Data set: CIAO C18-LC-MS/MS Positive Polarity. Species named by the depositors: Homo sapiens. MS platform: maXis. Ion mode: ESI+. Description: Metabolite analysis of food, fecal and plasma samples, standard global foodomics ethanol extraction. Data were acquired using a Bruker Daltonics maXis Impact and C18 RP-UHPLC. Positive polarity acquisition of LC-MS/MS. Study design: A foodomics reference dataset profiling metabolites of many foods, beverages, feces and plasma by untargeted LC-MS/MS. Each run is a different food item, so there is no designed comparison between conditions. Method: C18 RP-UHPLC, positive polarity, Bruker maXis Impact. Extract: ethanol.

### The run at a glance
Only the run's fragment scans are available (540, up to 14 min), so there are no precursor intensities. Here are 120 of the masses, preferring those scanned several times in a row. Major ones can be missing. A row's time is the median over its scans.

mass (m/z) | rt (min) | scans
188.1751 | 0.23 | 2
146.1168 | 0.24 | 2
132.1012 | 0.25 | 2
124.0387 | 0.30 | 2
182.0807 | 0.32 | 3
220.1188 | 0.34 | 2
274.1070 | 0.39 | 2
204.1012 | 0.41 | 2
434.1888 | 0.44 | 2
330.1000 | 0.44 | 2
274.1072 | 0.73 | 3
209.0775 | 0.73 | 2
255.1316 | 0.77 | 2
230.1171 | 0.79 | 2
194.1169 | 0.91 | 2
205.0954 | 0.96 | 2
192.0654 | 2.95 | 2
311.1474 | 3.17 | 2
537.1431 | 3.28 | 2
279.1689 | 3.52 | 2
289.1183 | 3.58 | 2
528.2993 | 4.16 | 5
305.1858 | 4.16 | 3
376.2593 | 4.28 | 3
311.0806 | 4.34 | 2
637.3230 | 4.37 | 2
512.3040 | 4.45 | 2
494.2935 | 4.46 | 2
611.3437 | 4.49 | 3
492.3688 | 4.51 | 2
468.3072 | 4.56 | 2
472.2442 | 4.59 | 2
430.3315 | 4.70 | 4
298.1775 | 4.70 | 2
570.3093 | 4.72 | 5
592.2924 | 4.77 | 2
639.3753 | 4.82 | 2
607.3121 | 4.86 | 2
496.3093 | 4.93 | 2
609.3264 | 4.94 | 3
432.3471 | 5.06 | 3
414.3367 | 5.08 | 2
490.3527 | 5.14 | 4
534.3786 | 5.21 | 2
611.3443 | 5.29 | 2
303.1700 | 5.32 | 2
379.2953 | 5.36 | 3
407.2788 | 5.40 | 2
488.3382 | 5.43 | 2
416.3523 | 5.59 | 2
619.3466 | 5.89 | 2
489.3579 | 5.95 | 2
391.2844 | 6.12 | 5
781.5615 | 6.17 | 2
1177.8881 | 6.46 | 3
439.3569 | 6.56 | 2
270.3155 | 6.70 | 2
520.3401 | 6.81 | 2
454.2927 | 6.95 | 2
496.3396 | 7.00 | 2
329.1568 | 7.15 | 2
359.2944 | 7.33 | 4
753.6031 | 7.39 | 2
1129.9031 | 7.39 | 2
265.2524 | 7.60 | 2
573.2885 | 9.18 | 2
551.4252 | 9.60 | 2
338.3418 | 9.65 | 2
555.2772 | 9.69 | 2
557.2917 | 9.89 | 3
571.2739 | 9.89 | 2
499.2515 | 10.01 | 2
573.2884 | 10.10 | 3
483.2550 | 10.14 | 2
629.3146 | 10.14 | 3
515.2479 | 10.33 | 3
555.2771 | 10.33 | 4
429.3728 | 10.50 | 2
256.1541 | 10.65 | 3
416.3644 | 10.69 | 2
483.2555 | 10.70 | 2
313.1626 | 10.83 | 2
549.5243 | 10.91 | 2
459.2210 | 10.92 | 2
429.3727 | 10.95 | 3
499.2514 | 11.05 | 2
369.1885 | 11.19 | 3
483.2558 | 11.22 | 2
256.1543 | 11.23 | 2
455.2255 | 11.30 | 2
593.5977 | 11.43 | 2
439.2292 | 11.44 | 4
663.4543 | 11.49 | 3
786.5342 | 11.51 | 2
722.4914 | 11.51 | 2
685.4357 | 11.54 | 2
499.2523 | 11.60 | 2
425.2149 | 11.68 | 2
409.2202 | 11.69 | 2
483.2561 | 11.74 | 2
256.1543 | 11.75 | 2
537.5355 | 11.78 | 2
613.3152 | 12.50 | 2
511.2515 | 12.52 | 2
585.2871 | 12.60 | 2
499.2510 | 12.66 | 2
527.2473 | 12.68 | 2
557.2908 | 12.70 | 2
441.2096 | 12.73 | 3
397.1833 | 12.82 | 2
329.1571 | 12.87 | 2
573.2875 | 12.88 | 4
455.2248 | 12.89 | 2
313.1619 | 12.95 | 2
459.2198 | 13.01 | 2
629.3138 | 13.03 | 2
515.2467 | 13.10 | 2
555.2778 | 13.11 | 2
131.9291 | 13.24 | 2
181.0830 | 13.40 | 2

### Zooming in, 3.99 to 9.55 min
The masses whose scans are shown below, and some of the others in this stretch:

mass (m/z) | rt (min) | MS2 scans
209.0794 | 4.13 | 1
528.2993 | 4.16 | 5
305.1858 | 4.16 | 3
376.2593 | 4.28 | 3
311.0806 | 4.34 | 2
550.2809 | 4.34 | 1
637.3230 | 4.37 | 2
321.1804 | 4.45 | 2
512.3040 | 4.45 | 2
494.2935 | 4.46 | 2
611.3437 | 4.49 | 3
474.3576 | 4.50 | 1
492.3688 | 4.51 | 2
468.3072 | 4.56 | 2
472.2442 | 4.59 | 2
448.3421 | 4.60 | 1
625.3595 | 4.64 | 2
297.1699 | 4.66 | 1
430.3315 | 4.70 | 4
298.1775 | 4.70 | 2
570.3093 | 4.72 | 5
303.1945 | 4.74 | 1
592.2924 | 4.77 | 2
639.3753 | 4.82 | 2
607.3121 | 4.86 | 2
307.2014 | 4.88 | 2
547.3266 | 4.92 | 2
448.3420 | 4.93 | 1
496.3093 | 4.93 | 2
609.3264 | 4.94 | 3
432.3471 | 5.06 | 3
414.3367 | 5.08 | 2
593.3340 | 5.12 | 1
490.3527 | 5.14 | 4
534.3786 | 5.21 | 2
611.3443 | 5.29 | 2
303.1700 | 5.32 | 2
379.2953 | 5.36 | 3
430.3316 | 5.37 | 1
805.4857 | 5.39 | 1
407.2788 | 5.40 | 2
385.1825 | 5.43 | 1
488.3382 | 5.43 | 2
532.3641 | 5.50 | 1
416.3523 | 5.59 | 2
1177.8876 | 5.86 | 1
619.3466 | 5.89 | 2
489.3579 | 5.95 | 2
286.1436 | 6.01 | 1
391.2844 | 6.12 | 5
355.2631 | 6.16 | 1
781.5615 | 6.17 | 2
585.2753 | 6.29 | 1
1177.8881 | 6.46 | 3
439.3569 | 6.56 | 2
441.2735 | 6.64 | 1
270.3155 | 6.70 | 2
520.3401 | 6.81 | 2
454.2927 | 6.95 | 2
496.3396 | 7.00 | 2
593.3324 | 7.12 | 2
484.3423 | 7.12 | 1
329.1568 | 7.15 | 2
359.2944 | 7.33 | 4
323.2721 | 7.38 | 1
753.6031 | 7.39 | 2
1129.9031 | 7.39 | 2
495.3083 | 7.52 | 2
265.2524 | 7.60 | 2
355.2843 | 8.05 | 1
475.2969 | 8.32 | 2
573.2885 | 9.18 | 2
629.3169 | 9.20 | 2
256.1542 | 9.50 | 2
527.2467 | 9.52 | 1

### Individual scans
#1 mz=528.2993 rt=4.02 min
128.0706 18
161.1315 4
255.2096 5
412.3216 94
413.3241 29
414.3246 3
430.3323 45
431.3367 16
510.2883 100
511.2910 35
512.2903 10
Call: C27H46NO7S+; most likely C27H45NO7S as [M+H]+. No structure assigned.

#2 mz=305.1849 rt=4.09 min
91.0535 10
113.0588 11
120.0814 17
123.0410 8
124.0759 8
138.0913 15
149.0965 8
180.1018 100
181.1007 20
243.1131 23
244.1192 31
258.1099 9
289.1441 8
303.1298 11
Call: Ion formula probably C17H25N2O3+. A better scan would help confirm this.
Fragment ions: 244.1192 C14H16N2O2+•; 181.1007 C14H13+; 180.1018 C10H14NO2+; 138.0913 C8H12NO+; 124.0759 C7H10NO+; 113.0588 C6H9O2+; 91.0535 C7H7+

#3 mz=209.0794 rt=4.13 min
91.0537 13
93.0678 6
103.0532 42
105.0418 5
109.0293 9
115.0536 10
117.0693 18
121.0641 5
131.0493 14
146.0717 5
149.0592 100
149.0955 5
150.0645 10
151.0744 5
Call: Fragments with one fitting formula: 121.0641 C8H9O+, 117.0693 C9H9+, 115.0536 C9H7+, 103.0532 C8H7+, 91.0537 C7H7+.

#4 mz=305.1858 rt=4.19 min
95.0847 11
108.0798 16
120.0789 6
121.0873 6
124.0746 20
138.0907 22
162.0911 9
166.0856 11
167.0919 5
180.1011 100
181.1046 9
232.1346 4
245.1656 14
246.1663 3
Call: Ion formula C17H25N2O3+; adduct and structure open.
Fragment ions: 180.1011 C10H14NO2+; 166.0856 C9H12NO2+; 162.0911 C10H12NO+; 138.0907 C8H12NO+; 124.0746 C7H10NO+; 108.0798 C7H10N+; 95.0847 C7H11+

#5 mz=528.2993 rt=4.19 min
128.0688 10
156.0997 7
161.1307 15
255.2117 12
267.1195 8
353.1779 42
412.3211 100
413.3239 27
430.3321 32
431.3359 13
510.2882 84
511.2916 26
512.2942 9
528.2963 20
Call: C27H46NO7S+; most likely C27H45NO7S as [M+H]+. No structure assigned.

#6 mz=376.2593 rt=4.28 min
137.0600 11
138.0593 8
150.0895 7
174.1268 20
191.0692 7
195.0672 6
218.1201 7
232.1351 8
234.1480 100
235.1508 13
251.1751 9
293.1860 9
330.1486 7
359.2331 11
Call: Ion formula probably C21H34N3O3+.
Fragment ions: 251.1751 C14H23N2O2+; 234.1480 C14H20NO2+; 191.0692 C11H11O3+; 174.1268 C12H16N+

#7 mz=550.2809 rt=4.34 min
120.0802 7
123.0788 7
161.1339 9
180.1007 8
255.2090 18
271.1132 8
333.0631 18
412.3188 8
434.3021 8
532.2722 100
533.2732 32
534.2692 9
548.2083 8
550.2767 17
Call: Ion formula C27H45NNaO7S+; adduct and structure open. This ion alone may not settle the call.

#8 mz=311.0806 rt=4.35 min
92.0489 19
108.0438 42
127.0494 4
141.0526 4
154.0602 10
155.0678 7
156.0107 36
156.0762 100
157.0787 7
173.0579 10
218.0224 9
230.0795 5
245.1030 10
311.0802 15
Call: Ion formula C12H15N4O4S+; adduct and structure open. Likely class: Benzene and substituted derivatives.
Fragment ions: 311.0802 C12H15N4O4S+ precursor; 245.1030 C12H13N4O2+ loss of H2O2S; 218.0224 C6H8N3O4S+ loss of C6H7N; 156.0762 C6H10N3O2+; 156.0107 C6H6NO2S+; 154.0602 C6H8N3O2+; 127.0494 C5H7N2O2+; 108.0438 C6H6NO+; 92.0489 C6H6N+

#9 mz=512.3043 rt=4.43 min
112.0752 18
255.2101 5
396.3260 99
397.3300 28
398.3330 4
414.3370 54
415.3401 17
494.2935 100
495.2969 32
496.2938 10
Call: C27H46NO6S+; most likely C27H45NO6S as [M+H]+. No structure assigned.

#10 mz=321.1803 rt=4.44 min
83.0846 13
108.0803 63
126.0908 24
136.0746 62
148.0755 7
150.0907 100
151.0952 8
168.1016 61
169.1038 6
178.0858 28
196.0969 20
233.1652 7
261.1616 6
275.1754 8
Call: C17H25N2O4+; most likely C17H24N2O4 as [M+H]+. No structure assigned.
Fragment ions: 196.0969 C10H14NO3+; 178.0858 C10H12NO2+; 168.1016 C9H14NO2+; 150.0907 C9H12NO+; 148.0755 C9H10NO+; 136.0746 C8H10NO+; 126.0908 C7H12NO+; 108.0803 C7H10N+; 83.0846 C6H11+

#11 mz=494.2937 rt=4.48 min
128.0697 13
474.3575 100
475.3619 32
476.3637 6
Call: Ion formula probably C27H44NO5S+. A better scan would help confirm this. Much of the strong signal is not assigned to this ion.

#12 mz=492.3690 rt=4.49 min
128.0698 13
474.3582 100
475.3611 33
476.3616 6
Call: Ion formula probably C29H50NO5+. A better scan would help confirm this.

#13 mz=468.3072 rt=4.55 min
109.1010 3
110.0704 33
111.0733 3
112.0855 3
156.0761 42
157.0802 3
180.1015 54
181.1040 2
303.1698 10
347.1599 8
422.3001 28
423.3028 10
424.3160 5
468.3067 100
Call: Ion formula probably C24H42N3O6+.
Fragment ions: 468.3067 C24H42N3O6+ precursor; 424.3160 C23H42N3O4+ loss of CO2; 422.3001 C23H40N3O4+ loss of CH2O2; 180.1015 C10H14NO2+; 156.0761 C6H10N3O2+; 112.0855 C5H10N3+; 110.0704 C5H8N3+; 109.1010 C8H13+

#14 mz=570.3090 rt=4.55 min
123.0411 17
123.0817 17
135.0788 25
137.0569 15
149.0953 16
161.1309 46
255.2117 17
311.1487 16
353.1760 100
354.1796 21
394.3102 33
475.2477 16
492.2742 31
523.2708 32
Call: Ion formula probably C29H48NO8S+. A better scan would help confirm this.
Fragment ions: 523.2708 C28H43O7S+ loss of CH5NO; 492.2742 C27H42NO5S+ loss of C2H6O3; 475.2477 C27H39O5S+; 394.3102 C27H40NO+; 353.1760 C19H29O4S+; 311.1487 C16H23O6+; 161.1309 C12H17+; 149.0953 C10H13O+

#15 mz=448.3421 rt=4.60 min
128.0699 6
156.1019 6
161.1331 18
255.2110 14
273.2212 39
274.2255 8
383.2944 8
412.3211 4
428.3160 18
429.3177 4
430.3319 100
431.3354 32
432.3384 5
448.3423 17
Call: Ion formula C27H46NO4+; adduct and structure open.

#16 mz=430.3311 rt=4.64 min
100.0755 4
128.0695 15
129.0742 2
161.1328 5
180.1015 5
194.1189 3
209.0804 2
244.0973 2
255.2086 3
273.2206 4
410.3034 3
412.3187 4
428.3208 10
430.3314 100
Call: Ion formula C27H44NO3+; adduct and structure open.
Fragment ions: 430.3314 C27H44NO3+ precursor; 412.3187 C27H42NO2+ loss of H2O; 273.2206 C19H29O+; 255.2086 C19H27+; 180.1015 C10H14NO2+; 128.0695 C6H10NO2+; 100.0755 C5H10NO+

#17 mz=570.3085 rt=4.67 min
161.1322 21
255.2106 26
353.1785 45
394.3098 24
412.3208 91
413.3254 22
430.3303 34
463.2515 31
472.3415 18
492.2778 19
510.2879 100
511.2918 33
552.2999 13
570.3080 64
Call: C29H48NO8S+; most likely C29H47NO8S as [M+H]+. No structure assigned.
Fragment ions: 570.3080 C29H48NO8S+ precursor; 510.2879 C27H44NO6S+ loss of C2H4O2; 472.3415 C29H46NO4+ loss of H2O4S; 430.3303 C27H44NO3+; 412.3208 C27H42NO2+; 394.3098 C27H40NO+; 255.2106 C19H27+; 161.1322 C12H17+

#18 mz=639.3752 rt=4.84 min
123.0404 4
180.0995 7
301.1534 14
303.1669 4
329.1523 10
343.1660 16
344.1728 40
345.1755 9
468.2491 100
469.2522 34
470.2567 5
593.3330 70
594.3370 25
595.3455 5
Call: C35H51N4O7+; most likely C35H50N4O7 as [M+H]+. No structure assigned. Likely class: Tetrapyrroles and derivatives.
Fragment ions: 595.3455 C33H47N4O6+ loss of C2H4O; 468.2491 C28H36O6+•; 344.1728 C19H24N2O4+•; 343.1660 C22H21N3O+•; 329.1523 C23H21O2+; 301.1534 C17H21N2O3+

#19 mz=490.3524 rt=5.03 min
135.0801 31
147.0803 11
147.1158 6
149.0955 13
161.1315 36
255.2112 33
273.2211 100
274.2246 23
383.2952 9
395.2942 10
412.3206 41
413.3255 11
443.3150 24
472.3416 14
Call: Ion formula C29H48NO5+; adduct and structure open. Likely class: Steroids and steroid derivatives.
Fragment ions: 472.3416 C29H46NO4+ loss of H2O; 443.3150 C28H43O4+ loss of CH5NO; 412.3206 C27H42NO2+ loss of C2H6O3; 395.2942 C27H39O2+; 273.2211 C19H29O+; 161.1315 C12H17+; 149.0955 C10H13O+; 147.1158 C11H15+; 147.0803 C10H11O+; 135.0801 C9H11O+

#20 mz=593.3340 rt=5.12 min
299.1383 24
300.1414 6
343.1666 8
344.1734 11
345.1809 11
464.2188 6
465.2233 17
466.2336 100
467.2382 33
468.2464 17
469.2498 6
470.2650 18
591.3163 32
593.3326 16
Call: C33H45N4O6+; most likely C33H44N4O6 as [M+H]+. No structure assigned. Likely class: Tetrapyrroles and derivatives.
Fragment ions: 593.3326 C33H45N4O6+ precursor; 468.2464 C26H34N3O5+; 466.2336 C28H34O6+•; 465.2233 C26H31N3O5+•; 464.2188 C31H30NO3+; 345.1809 C22H23N3O+•; 344.1734 C22H22N3O+; 299.1383 C17H19N2O3+

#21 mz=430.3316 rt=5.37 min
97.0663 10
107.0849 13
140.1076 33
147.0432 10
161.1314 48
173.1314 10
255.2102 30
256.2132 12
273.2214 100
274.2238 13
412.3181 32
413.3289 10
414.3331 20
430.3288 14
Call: C27H44NO3+; most likely C27H43NO3 as [M+H]+. No structure assigned.

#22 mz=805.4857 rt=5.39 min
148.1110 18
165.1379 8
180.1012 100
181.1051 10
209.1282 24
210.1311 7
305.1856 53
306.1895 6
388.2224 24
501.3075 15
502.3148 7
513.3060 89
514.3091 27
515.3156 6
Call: Fragments with one fitting formula: 165.1379 C10H17N2+, 148.1110 C10H14N+.

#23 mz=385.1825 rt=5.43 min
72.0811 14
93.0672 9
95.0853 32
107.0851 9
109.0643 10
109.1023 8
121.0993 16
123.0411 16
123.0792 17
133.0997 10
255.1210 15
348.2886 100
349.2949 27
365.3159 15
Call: Fragments with one fitting formula: 109.0643 C7H9O+, 107.0851 C8H11+, 95.0853 C7H11+.

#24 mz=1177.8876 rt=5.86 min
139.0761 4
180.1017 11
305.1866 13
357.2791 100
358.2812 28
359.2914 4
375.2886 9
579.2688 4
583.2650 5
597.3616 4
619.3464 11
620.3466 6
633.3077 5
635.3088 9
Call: Ion formula probably C71H122N2O9P+.

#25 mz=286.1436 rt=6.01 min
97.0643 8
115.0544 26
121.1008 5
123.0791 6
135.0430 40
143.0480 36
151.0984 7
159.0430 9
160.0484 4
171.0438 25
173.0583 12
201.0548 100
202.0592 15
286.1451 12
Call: Ion formula C17H20NO3+; adduct and structure open.
Fragment ions: 286.1451 C17H20NO3+ precursor; 173.0583 C11H9O2+; 171.0438 C11H7O2+; 159.0430 C10H7O2+; 143.0480 C10H7O+; 135.0430 C8H7O2+; 115.0544 C9H7+; 97.0643 C6H9O+

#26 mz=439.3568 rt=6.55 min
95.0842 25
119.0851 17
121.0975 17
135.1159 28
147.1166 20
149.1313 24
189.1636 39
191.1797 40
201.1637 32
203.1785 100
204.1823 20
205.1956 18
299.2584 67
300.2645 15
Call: Ion formula C30H47O2+; adduct and structure open. Likely class: Prenol lipids.
Fragment ions: 203.1785 C15H23+; 201.1637 C15H21+; 189.1636 C14H21+; 149.1313 C11H17+; 147.1166 C11H15+; 135.1159 C10H15+; 119.0851 C9H11+; 95.0842 C7H11+

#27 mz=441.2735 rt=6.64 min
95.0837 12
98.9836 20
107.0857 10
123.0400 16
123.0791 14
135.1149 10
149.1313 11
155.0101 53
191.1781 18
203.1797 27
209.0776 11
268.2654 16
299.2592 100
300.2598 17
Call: Fragments with one fitting formula: 149.1313 C11H17+.

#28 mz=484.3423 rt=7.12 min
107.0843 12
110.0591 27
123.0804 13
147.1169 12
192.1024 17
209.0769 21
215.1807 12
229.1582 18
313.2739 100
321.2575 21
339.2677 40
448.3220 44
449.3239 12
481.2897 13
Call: C30H46NO4+; most likely C30H45NO4 as [M+H]+. No structure assigned.
Fragment ions: 339.2677 C24H35O+; 313.2739 C22H35N+•; 229.1582 C16H21O+; 147.1169 C11H15+; 110.0591 C6H8NO+; 107.0843 C8H11+
Structure candidates for C30H45NO4 [M+H]+, most likely first: CC(CCC(=O)Nc1ccccc1O)C1CCC2C3CCC4CC(O)CCC4(C)C3CC(O)C12C (in silico): 17%; CC(CCC(=O)Nc1ccc(O)cc1)C1CCC2C3CCC4CC(O)CCC4(C)C3CC(O)C12C (in silico): 3%; not listed: 80%

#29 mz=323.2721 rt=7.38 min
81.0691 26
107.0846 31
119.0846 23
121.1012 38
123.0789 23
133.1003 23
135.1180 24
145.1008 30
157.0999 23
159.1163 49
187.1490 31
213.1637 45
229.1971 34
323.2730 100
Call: Ion formula C24H35+; adduct and structure open.
Fragment ions: 323.2730 C24H35+ precursor; 213.1637 C16H21+; 159.1163 C12H15+; 157.0999 C12H13+; 145.1008 C11H13+; 133.1003 C10H13+; 119.0846 C9H11+; 107.0846 C8H11+; 81.0691 C6H9+

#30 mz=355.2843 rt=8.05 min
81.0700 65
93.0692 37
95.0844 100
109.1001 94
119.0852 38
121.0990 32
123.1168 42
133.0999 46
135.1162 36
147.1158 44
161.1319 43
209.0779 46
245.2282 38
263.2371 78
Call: C21H39O4+; most likely C21H38O4 as [M+H]+. No structure assigned. Likely class: Fatty Acyls.
Fragment ions: 161.1319 C12H17+; 147.1158 C11H15+; 135.1162 C10H15+; 133.0999 C10H13+; 123.1168 C9H15+; 119.0852 C9H11+; 109.1001 C8H13+; 95.0844 C7H11+; 93.0692 C7H9+; 81.0700 C6H9+

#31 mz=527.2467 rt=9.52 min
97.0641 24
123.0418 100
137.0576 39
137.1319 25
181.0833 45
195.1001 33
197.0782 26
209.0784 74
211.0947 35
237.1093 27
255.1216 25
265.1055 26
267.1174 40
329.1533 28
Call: Fragments with one fitting formula: 137.1319 C10H17+, 97.0641 C6H9O+.

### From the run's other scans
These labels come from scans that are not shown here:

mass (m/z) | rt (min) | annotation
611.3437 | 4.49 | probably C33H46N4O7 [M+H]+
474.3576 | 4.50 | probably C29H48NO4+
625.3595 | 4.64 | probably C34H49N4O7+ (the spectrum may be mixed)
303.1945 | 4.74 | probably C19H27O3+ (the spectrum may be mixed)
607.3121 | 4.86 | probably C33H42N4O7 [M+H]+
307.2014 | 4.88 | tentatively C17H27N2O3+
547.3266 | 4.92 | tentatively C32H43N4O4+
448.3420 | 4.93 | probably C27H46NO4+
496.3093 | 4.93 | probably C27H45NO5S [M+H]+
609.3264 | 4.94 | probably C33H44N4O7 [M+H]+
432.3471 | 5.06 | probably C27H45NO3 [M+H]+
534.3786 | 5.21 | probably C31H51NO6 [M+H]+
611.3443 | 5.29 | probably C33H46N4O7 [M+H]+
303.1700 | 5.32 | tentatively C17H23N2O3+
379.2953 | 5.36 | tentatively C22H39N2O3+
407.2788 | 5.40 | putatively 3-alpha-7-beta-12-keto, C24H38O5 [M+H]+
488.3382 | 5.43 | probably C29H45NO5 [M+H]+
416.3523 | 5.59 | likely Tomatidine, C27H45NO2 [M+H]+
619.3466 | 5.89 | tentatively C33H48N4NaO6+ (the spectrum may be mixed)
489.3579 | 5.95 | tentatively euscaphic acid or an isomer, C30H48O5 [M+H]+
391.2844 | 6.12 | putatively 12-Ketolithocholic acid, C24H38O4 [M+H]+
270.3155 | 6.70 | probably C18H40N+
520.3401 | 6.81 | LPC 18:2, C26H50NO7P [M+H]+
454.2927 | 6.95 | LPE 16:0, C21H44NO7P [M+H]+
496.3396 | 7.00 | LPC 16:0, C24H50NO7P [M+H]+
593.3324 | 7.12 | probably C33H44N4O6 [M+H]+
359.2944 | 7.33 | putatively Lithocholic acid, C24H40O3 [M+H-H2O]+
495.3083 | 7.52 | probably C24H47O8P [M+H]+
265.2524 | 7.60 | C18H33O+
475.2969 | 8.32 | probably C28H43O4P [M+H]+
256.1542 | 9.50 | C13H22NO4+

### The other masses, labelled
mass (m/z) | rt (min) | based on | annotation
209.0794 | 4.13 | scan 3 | unassigned
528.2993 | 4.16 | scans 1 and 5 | probably C27H45NO7S [M+H]+
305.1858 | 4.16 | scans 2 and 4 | tentatively C17H25N2O3+
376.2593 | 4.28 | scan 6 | tentatively C21H34N3O3+
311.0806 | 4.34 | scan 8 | C12H15N4O4S+
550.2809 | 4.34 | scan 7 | probably C27H45NNaO7S+
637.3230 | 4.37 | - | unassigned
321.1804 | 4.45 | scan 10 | probably C17H24N2O4 [M+H]+
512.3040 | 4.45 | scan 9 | probably C27H45NO6S [M+H]+
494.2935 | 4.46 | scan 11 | tentatively C27H44NO5S+ (the spectrum may be mixed)
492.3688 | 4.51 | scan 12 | tentatively C29H50NO5+
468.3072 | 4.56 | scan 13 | tentatively C24H42N3O6+
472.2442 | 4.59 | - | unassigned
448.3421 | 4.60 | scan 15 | probably C27H46NO4+
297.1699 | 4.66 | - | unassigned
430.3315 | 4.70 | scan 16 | C27H44NO3+
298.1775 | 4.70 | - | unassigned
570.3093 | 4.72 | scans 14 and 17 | probably C29H47NO8S [M+H]+
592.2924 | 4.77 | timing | probably [M+Na]+ of the molecule that gives 570.3093 (C29H47NO8S)
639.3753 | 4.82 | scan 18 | probably C35H50N4O7 [M+H]+
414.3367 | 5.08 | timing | probably [M+H-H2O]+ of the molecule that gives 432.3471 (C27H45NO3)
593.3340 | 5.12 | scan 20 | probably C33H44N4O6 [M+H]+
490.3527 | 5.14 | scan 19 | C29H48NO5+
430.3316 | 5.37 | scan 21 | probably C27H43NO3 [M+H]+
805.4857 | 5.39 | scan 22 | unassigned
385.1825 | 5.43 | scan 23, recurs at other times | unassigned (perhaps background, or a peak's tail)
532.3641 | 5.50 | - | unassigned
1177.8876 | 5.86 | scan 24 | tentatively C71H122N2O9P+
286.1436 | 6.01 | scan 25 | C17H20NO3+
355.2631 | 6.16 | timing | probably [M+H-2H2O]+ of the molecule that gives 391.2844 (putatively 12-Ketolithocholic acid)
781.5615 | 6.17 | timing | probably [2M+H]+ of the molecule that gives 391.2844 (putatively 12-Ketolithocholic acid)
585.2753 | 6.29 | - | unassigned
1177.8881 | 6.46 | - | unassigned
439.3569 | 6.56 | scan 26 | C30H47O2+
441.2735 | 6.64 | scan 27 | unassigned
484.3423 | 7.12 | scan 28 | probably C30H45NO4 [M+H]+
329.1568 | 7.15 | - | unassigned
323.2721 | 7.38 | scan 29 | C24H35+
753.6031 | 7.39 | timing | probably [2M+H]+ of the molecule that gives 359.2944 (putatively Lithocholic acid)
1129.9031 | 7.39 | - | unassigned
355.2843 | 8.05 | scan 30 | probably C21H38O4 [M+H]+
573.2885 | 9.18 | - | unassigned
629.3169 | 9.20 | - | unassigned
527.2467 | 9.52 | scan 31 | unassigned

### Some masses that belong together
- At 4.72 min, 2 masses probably come from one molecule, C29H47NO8S: 570.3093 [M+H]+ and 592.2924 [M+Na]+.
- At 5.06 min, 2 masses probably come from one molecule, C27H45NO3: 432.3471 [M+H]+ and 414.3367 [M+H-H2O]+.
- At 6.12 min, 3 masses probably come from one molecule, putatively 12-Ketolithocholic acid (C24H38O4): 391.2844 [M+H]+, 355.2631 [M+H-2H2O]+ and 781.5615 [2M+H]+.
- At 7.33 min, 2 masses probably come from one molecule, putatively Lithocholic acid (C24H40O3): 359.2944 [M+H-H2O]+ and 753.6031 [2M+H]+.